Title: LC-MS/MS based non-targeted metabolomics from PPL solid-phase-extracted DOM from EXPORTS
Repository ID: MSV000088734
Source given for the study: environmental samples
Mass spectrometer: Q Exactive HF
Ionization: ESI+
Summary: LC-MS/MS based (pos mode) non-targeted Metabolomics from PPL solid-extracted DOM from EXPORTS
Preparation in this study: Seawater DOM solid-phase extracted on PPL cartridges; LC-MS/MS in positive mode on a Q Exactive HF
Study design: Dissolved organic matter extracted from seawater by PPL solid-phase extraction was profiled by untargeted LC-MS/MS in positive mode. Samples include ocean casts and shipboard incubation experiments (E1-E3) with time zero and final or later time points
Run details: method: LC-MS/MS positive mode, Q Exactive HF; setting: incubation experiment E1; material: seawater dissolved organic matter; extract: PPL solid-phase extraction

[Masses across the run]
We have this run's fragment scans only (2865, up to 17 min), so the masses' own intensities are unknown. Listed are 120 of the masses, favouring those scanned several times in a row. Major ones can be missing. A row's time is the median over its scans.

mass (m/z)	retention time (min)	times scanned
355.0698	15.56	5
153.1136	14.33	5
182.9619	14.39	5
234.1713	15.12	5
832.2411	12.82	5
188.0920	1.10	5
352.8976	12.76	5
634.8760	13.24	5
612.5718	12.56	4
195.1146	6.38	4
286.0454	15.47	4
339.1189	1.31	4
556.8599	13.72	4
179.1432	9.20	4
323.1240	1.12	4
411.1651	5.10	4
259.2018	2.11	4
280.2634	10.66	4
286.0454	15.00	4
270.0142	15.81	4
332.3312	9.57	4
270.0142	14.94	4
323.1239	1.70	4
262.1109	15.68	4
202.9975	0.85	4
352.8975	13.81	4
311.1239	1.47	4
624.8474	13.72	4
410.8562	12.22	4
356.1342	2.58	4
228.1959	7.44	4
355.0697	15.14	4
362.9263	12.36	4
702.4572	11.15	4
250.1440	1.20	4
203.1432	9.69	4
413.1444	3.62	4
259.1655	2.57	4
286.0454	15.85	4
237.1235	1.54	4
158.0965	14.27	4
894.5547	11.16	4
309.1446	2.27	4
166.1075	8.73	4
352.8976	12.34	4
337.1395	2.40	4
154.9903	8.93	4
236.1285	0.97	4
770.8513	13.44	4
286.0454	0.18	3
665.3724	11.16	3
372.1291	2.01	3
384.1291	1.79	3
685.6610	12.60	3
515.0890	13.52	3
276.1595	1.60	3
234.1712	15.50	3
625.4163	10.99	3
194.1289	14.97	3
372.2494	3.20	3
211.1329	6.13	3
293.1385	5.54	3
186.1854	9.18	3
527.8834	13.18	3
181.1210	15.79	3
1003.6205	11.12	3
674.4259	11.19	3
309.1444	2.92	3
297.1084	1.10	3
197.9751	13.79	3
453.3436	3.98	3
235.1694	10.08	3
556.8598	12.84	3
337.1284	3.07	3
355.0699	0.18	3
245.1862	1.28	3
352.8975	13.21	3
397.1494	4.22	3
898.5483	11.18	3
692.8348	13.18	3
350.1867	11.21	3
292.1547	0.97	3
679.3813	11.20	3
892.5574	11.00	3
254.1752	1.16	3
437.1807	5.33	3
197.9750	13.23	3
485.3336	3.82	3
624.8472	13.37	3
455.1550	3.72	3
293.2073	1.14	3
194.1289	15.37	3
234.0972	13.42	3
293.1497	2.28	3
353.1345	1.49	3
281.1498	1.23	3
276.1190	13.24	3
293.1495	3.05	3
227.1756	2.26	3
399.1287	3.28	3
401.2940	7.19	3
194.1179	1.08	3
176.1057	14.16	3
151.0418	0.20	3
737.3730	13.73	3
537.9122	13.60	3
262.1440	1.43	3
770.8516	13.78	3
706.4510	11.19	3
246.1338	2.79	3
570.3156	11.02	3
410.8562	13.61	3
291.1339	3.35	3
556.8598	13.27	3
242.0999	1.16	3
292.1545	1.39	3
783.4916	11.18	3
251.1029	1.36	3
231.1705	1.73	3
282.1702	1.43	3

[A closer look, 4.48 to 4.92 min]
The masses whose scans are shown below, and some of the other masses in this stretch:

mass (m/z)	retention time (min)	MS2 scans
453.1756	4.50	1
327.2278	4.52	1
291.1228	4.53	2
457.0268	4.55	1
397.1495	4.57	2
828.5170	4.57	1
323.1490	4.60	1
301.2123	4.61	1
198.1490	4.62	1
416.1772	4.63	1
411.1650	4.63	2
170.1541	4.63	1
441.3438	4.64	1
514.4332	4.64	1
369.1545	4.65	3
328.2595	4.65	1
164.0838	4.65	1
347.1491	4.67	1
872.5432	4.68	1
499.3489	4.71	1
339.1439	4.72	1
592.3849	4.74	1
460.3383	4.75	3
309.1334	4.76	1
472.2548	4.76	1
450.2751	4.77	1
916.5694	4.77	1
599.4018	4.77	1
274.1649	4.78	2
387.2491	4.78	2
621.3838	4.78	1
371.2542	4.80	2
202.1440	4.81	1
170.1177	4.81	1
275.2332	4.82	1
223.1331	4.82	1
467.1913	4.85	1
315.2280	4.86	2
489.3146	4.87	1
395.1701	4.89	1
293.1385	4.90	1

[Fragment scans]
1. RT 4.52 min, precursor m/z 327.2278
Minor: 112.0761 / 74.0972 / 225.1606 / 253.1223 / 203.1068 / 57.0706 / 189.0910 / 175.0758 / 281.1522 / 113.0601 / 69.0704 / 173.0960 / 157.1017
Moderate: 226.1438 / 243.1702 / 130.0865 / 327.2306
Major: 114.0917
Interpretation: Ion formula C17H31N2O4+; adduct and structure open. Estimated probability 0.99.
Assigned peaks: 114.0917 C6H12NO+; 130.0865 C6H12NO2+; 226.1438 C12H20NO3+; 243.1702 C12H23N2O3+ (loss of C5H8O); 327.2306 C17H31N2O4+ precursor

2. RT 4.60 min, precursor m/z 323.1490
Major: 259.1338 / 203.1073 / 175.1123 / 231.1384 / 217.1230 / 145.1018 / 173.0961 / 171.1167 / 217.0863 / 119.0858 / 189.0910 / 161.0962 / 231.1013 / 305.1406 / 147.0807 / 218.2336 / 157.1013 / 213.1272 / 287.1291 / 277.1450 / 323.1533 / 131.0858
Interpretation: Likely formula C17H22O6 ([M+H]+, ion C17H23O6+). Estimated probability 0.93.
Assigned peaks: 119.0858 C9H11+; 131.0858 C10H11+; 145.1018 C11H13+; 147.0807 C10H11O+; 157.1013 C12H13+; 161.0962 C11H13O+; 171.1167 C13H15+; 173.0961 C12H13O+; 175.1123 C12H15O+; 189.0910 C12H13O2+; 203.1073 C13H15O2+; 213.1272 C15H17O+; 217.0863 C13H13O3+; 217.1230 C14H17O2+; 231.1384 C15H19O2+ (loss of C2H4O4); 259.1338 C16H19O3+ (loss of CH2O2 + H2O); 277.1450 C16H21O4+ (loss of CH2O2); 287.1291 C17H19O4+ (loss of 2 H2O); 323.1533 C17H23O6+ precursor

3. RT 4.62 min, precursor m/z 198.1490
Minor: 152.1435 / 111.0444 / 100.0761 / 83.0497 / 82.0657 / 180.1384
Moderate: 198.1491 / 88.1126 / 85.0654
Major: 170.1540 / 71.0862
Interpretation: Ion formula C11H20NO2+; adduct and structure open. Estimated probability 1.00.
Assigned peaks: 71.0862 C5H11+; 85.0654 C5H9O+; 88.1126 C5H14N+; 152.1435 C10H18N+ (loss of CH2O2); 170.1540 C10H20NO+ (loss of CO); 198.1491 C11H20NO2+ precursor

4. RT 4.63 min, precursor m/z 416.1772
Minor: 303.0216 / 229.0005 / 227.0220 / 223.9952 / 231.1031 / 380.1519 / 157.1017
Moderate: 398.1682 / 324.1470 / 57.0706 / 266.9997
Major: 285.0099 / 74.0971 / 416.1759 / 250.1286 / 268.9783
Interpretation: Likely siloxane background ion. Estimated probability 0.95.

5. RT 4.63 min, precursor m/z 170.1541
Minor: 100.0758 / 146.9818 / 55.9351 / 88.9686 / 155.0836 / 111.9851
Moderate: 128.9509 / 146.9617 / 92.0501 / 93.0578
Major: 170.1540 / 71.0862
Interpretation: Ion formula C10H20NO+; adduct and structure open. May be an in-source fragment. Estimated probability 1.00.
Assigned peaks: 71.0862 C5H11+ (loss of C5H9NO); 100.0758 C5H10NO+ (loss of C5H10); 170.1540 C10H20NO+ precursor

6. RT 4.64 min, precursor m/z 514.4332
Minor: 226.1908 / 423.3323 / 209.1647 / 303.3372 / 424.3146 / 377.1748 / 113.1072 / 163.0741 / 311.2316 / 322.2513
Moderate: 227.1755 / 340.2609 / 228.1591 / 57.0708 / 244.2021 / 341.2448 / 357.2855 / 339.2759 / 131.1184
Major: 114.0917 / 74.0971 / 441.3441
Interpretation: Ranked ion formulas (unconfirmed): C27H56N5O4+, score 0.26. Small ions: 131.1184 C6H15N2O+, 114.0917 C6H12NO+, 74.0971 C4H12N+.

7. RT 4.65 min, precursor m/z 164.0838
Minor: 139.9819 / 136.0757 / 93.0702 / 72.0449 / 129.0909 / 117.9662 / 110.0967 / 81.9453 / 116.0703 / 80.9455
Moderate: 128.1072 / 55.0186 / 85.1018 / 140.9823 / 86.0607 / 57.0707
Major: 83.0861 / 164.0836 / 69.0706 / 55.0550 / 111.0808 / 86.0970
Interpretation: Ranked ion formulas (unconfirmed): C7H15ClNO+, score 0.12. Neutral losses: HCl to 128.1072. Small ions: 128.1072 C7H14NO+, 111.0808 C7H11O+, 86.0970 C5H12N+, 86.0607 C4H8NO+, 85.1018 C6H13+, 83.0861 C6H11+, 69.0706 C5H9+.

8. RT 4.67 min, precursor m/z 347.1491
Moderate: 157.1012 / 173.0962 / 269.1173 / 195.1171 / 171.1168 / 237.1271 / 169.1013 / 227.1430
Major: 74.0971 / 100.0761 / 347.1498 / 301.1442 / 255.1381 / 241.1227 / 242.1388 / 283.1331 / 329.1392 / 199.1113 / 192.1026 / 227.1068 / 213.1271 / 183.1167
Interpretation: Likely formula C19H22O6 ([M+H]+, ion C19H23O6+). Estimated probability 0.90.
Assigned peaks: 157.1012 C12H13+; 169.1013 C13H13+; 171.1168 C13H15+; 173.0962 C12H13O+; 183.1167 C14H15+; 195.1171 C15H15+; 213.1271 C15H17O+; 227.1068 C15H15O2+; 227.1430 C16H19O+; 241.1227 C16H17O2+; 255.1381 C17H19O2+ (loss of C2H4O4); 269.1173 C17H17O3+ (loss of C2H6O3); 283.1331 C18H19O3+ (loss of CH2O2 + H2O); 301.1442 C18H21O4+ (loss of CH2O2); 329.1392 C19H21O5+ (loss of H2O); 347.1498 C19H23O6+ precursor

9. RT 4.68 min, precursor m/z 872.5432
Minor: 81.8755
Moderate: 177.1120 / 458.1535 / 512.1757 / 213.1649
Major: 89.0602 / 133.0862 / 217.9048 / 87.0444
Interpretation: [M+NH4]+ of C38H78O20, probably OCCOCCOCCOCCOCCOCCOCCOCCOCCOCCOCCOCCOCCOCCOCCOCCOCCOCCOCCO. Estimated probability 0.71. Likely class: Organooxygen compounds.
Assigned peaks: 87.0444 C4H7O2+; 89.0602 C4H9O2+; 133.0862 C6H13O3+; 177.1120 C8H17O4+; 213.1649 C16H21+
Ranked candidates for C38H78O20 [M+NH4]+: OCCOCCOCCOCCOCCOCCOCCOCCOCCOCCOCCOCCOCCOCCOCCOCCOCCOCCOCCO, p=0.71; something else, p=0.29

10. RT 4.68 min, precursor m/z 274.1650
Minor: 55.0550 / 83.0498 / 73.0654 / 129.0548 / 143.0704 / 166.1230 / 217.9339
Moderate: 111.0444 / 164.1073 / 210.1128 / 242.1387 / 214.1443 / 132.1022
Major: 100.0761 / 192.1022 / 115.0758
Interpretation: Likely formula C13H23NO5 ([M+H]+, ion C13H24NO5+). Estimated probability 0.99. Likely class: Fatty Acyls.
Assigned peaks: 55.0550 C4H7+; 83.0498 C5H7O+; 100.0761 C5H10NO+; 111.0444 C6H7O2+; 115.0758 C6H11O2+; 132.1022 C6H14NO2+; 164.1073 C10H14NO+; 192.1022 C11H14NO2+; 210.1128 C11H16NO3+; 214.1443 C11H20NO3+ (loss of C2H4O2); 242.1387 C12H20NO4+ (loss of CH4O)

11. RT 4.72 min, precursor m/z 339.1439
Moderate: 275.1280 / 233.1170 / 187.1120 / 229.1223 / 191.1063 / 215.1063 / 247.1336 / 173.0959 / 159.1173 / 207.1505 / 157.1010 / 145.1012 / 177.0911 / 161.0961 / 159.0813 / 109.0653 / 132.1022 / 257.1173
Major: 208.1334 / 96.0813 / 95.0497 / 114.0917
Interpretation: Likely formula C17H22O7 ([M+H]+, ion C17H23O7+). Estimated probability 0.93.
Assigned peaks: 95.0497 C6H7O+; 109.0653 C7H9O+; 145.1012 C11H13+; 157.1010 C12H13+; 159.0813 C11H11O+; 159.1173 C12H15+; 161.0961 C11H13O+; 173.0959 C12H13O+; 177.0911 C11H13O2+; 187.1120 C13H15O+; 229.1223 C15H17O2+; 247.1336 C15H19O3+ (loss of C2H4O4); 257.1173 C16H17O3+; 275.1280 C16H19O4+ (loss of CH2O2 + H2O)

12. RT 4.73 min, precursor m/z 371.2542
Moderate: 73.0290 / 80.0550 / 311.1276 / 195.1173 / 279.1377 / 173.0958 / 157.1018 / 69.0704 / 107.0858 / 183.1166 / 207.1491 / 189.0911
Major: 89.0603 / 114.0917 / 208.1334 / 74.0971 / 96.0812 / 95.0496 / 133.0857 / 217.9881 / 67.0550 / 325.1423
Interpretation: Best ion formula, uncertain: C19H35N2O5+. Estimated probability 0.60.
Assigned peaks: 67.0550 C5H7+; 69.0704 C5H9+; 73.0290 C3H5O2+; 74.0971 C4H12N+; 95.0496 C6H7O+; 96.0812 C6H10N+; 107.0858 C8H11+; 114.0917 C6H12NO+; 157.1018 C12H13+; 173.0958 C12H13O+; 183.1166 C14H15+; 189.0911 C12H13O2+; 195.1173 C15H15+; 207.1491 C12H19N2O+; 208.1334 C12H18NO2+

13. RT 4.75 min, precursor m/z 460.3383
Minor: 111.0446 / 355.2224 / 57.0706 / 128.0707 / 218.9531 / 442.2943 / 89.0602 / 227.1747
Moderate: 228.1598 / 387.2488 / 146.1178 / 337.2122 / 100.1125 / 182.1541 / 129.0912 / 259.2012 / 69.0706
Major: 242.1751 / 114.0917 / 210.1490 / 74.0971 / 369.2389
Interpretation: Likely formula C23H42N2O6 ([M+NH4]+, ion C23H46N3O6+). Estimated probability 0.73.
Assigned peaks: 69.0706 C5H9+; 74.0971 C4H12N+; 100.1125 C6H14N+; 111.0446 C6H7O2+; 114.0917 C6H12NO+; 129.0912 C7H13O2+; 146.1178 C7H16NO2+; 182.1541 C11H20NO+; 210.1490 C12H20NO2+; 228.1598 C12H22NO3+; 242.1751 C13H24NO3+

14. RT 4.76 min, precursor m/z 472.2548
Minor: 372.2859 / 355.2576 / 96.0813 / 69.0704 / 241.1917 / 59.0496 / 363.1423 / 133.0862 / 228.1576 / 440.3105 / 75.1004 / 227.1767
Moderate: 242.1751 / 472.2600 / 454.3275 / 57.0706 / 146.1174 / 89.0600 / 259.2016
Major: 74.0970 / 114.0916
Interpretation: Small ions: 114.0916 C6H12NO+, 89.0600 C4H9O2+, 74.0970 C4H12N+, 57.0706 C4H9+.

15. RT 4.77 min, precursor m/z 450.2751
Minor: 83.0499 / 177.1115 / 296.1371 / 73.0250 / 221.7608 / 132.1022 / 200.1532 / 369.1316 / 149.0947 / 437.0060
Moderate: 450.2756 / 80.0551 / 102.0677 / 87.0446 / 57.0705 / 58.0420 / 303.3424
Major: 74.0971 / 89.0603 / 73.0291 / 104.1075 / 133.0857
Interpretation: Small ions: 104.1075 C5H14NO+, 89.0603 C4H9O2+, 87.0446 C4H7O2+, 74.0971 C4H12N+, 73.0291 C3H5O2+, 57.0705 C4H9+.

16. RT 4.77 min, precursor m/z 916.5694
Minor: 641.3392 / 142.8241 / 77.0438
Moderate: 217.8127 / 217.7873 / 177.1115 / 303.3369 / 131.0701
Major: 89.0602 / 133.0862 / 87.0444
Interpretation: [M+NH4]+ of C40H82O21, probably OCCOCCOCCOCCOCCOCCOCCOCCOCCOCCOCCOCCOCCOCCOCCOCCOCCOCCOCCOCCO. Estimated probability 0.75. Likely class: Organooxygen compounds.
Assigned peaks: 87.0444 C4H7O2+; 89.0602 C4H9O2+; 131.0701 C6H11O3+; 133.0862 C6H13O3+
Ranked candidates for C40H82O21 [M+NH4]+: OCCOCCOCCOCCOCCOCCOCCOCCOCCOCCOCCOCCOCCOCCOCCOCCOCCOCCOCCOCCO, p=0.75; something else, p=0.25

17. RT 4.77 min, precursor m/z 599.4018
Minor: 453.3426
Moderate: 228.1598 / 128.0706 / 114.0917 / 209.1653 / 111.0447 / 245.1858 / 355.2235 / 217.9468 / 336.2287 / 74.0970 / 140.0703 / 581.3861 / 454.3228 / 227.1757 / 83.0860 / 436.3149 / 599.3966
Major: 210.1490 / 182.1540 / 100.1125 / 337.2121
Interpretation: Tentatively O=C(O)CCCCCNC(=O)CCCCCNC(=O)CCCCCNC(=O)CCCCCNC(=O)CCCCC(=O)O or a related isomer (C30H54N4O8, [M+H]+). Estimated probability 0.52.
Assigned peaks: 74.0970 C4H12N+; 83.0860 C6H11+; 100.1125 C6H14N+; 111.0447 C6H7O2+; 114.0917 C6H12NO+; 128.0706 C6H10NO2+; 140.0703 C7H10NO2+; 182.1540 C11H20NO+; 209.1653 C12H21N2O+; 210.1490 C12H20NO2+; 227.1757 C12H23N2O2+; 228.1598 C12H22NO3+; 245.1858 C12H25N2O3+; 336.2287 C18H30N3O3+; 355.2235 C18H31N2O5+; 599.3966 C30H55N4O8+ precursor
Ranked candidates for C30H54N4O8 [M+H]+: O=C(O)CCCCCNC(=O)CCCCCNC(=O)CCCCCNC(=O)CCCCCNC(=O)CCCCC(=O)O, p=0.13; something else, p=0.87

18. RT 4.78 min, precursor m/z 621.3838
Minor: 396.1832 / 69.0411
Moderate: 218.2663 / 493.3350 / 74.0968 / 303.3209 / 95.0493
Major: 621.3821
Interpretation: Appears at about the same time as scan 17, and together they fit one molecule, C30H54N4O8, as [M+H]+ there and [M+Na]+ here. The ion is then C30H54N4NaO8+.

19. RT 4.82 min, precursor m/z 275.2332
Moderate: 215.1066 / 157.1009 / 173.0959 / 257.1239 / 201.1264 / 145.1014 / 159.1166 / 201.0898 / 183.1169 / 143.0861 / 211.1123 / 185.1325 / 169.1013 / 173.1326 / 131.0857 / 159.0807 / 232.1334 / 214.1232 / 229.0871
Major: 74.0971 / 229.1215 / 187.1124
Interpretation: Small ions: 74.0971 C4H12N+.

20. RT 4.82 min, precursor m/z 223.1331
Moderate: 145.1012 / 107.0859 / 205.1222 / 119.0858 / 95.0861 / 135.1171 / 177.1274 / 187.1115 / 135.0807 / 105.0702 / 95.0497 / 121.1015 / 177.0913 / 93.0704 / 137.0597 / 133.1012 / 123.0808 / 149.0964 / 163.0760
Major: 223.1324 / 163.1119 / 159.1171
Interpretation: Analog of parthenolide (C=C1C(=O)OC2C1CCC(C)=CCCC1(C)OC21); mass difference -26.0157, -C2H2. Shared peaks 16, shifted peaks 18. Likely C13H18O3, observed as [M+H]+. The link is tentative.
Assigned peaks: 93.0704 C7H9+; 95.0497 C6H7O+; 95.0861 C7H11+; 105.0702 C8H9+; 107.0859 C8H11+; 119.0858 C9H11+; 121.1015 C9H13+; 123.0808 C8H11O+; 133.1012 C10H13+ (loss of C3H6O3); 135.0807 C9H11O+ (loss of C4H8O2); 135.1171 C10H15+ (loss of C3H4O3); 137.0597 C8H9O2+ (loss of C5H10O); 145.1012 C11H13+ (loss of C2H6O3); 149.0964 C10H13O+ (loss of C3H6O2); 159.1171 C12H15+ (loss of CH2O2 + H2O); 163.0760 C10H11O2+ (loss of C3H8O); 163.1119 C11H15O+ (loss of C2H4O2); 177.0913 C11H13O2+ (loss of C2H6O); 177.1274 C12H17O+ (loss of CH2O2); 187.1115 C13H15O+ (loss of 2 H2O); 205.1222 C13H17O2+ (loss of H2O); 223.1324 C13H19O3+ precursor

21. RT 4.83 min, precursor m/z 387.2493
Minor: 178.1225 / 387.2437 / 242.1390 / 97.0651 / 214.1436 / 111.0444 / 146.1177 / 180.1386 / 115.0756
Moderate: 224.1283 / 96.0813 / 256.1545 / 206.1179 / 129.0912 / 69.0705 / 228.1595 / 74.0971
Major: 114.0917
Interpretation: Likely formula C19H34N2O6 ([M+H]+, ion C19H35N2O6+). Estimated probability 0.98.
Assigned peaks: 69.0705 C5H9+; 74.0971 C4H12N+; 96.0813 C6H10N+; 114.0917 C6H12NO+; 129.0912 C7H13O2+; 178.1225 C11H16NO+; 206.1179 C12H16NO2+; 224.1283 C12H18NO3+; 228.1595 C12H22NO3+; 242.1390 C12H20NO4+; 256.1545 C13H22NO4+

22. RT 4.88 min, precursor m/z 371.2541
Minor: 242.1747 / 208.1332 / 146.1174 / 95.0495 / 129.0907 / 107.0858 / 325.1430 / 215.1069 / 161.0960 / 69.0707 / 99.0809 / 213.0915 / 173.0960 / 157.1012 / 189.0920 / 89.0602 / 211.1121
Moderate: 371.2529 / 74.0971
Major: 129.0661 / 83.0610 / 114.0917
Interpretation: Best ion formula, uncertain: C19H35N2O5+. Estimated probability 0.51.
Assigned peaks: 74.0971 C4H12N+; 83.0610 C4H7N2+; 114.0917 C6H12NO+; 129.0661 C5H9N2O2+; 146.1174 C7H16NO2+; 208.1332 C12H18NO2+; 371.2529 C19H35N2O5+ precursor

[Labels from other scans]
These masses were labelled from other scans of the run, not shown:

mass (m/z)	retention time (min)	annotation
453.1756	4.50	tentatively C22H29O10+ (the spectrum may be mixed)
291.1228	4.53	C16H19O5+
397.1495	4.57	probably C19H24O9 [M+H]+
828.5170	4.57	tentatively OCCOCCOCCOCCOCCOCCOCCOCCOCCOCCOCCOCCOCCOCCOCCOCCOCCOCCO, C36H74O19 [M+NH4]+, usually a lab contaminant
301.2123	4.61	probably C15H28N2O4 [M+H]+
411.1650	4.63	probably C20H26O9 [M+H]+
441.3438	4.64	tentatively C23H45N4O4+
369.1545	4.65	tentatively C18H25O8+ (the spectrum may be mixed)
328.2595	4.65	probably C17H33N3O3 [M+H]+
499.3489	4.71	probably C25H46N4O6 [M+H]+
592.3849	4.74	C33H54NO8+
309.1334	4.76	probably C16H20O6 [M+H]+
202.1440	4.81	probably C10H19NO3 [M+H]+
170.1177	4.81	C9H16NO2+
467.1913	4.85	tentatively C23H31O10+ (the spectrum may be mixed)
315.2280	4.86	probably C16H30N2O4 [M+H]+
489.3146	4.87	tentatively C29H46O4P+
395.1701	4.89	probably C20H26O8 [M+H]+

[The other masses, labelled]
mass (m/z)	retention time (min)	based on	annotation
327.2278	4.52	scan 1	C17H31N2O4+
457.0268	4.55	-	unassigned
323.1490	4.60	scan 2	probably C17H22O6 [M+H]+
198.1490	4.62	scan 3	C11H20NO2+
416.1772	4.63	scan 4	probably a siloxane background ion
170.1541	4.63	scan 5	C10H20NO+
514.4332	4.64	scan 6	unassigned
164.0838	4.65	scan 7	unassigned
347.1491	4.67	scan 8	probably C19H22O6 [M+H]+
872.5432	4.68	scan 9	likely OCCOCCOCCOCCOCCOCCOCCOCCOCCOCCOCCOCCOCCOCCOCCOCCOCCOCCOCCO, C38H78O20 [M+NH4]+, usually a lab contaminant
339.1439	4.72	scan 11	probably C17H22O7 [M+H]+
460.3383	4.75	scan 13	probably C23H42N2O6 [M+NH4]+
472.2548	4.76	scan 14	unassigned
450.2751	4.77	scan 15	unassigned
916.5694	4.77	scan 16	likely OCCOCCOCCOCCOCCOCCOCCOCCOCCOCCOCCOCCOCCOCCOCCOCCOCCOCCOCCOCCO, C40H82O21 [M+NH4]+, usually a lab contaminant
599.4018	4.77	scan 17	tentatively O=C(O)CCCCCNC(=O)CCCCCNC(=O)CCCCCNC(=O)CCCCCNC(=O)CCCCC(=O)O or an isomer, C30H54N4O8 [M+H]+, usually a lab contaminant
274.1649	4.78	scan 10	probably C13H23NO5 [M+H]+
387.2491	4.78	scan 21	probably C19H34N2O6 [M+H]+
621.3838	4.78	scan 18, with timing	probably [M+Na]+ of the molecule that gives 599.4018 (C30H54N4O8), usually a lab contaminant
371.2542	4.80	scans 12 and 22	tentatively C19H35N2O5+
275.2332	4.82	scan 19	unassigned
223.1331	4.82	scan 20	probably C13H18O3 [M+H]+
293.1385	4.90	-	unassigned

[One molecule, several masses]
- At 4.77 min, 2 masses probably come from one molecule, tentatively O=C(O)CCCCCNC(=O)CCCCCNC(=O)CCCCCNC(=O)CCCCCNC(=O)CCCCC(=O)O or an isomer (C30H54N4O8), usually a lab contaminant: 599.4018 [M+H]+ and 621.3838 [M+Na]+.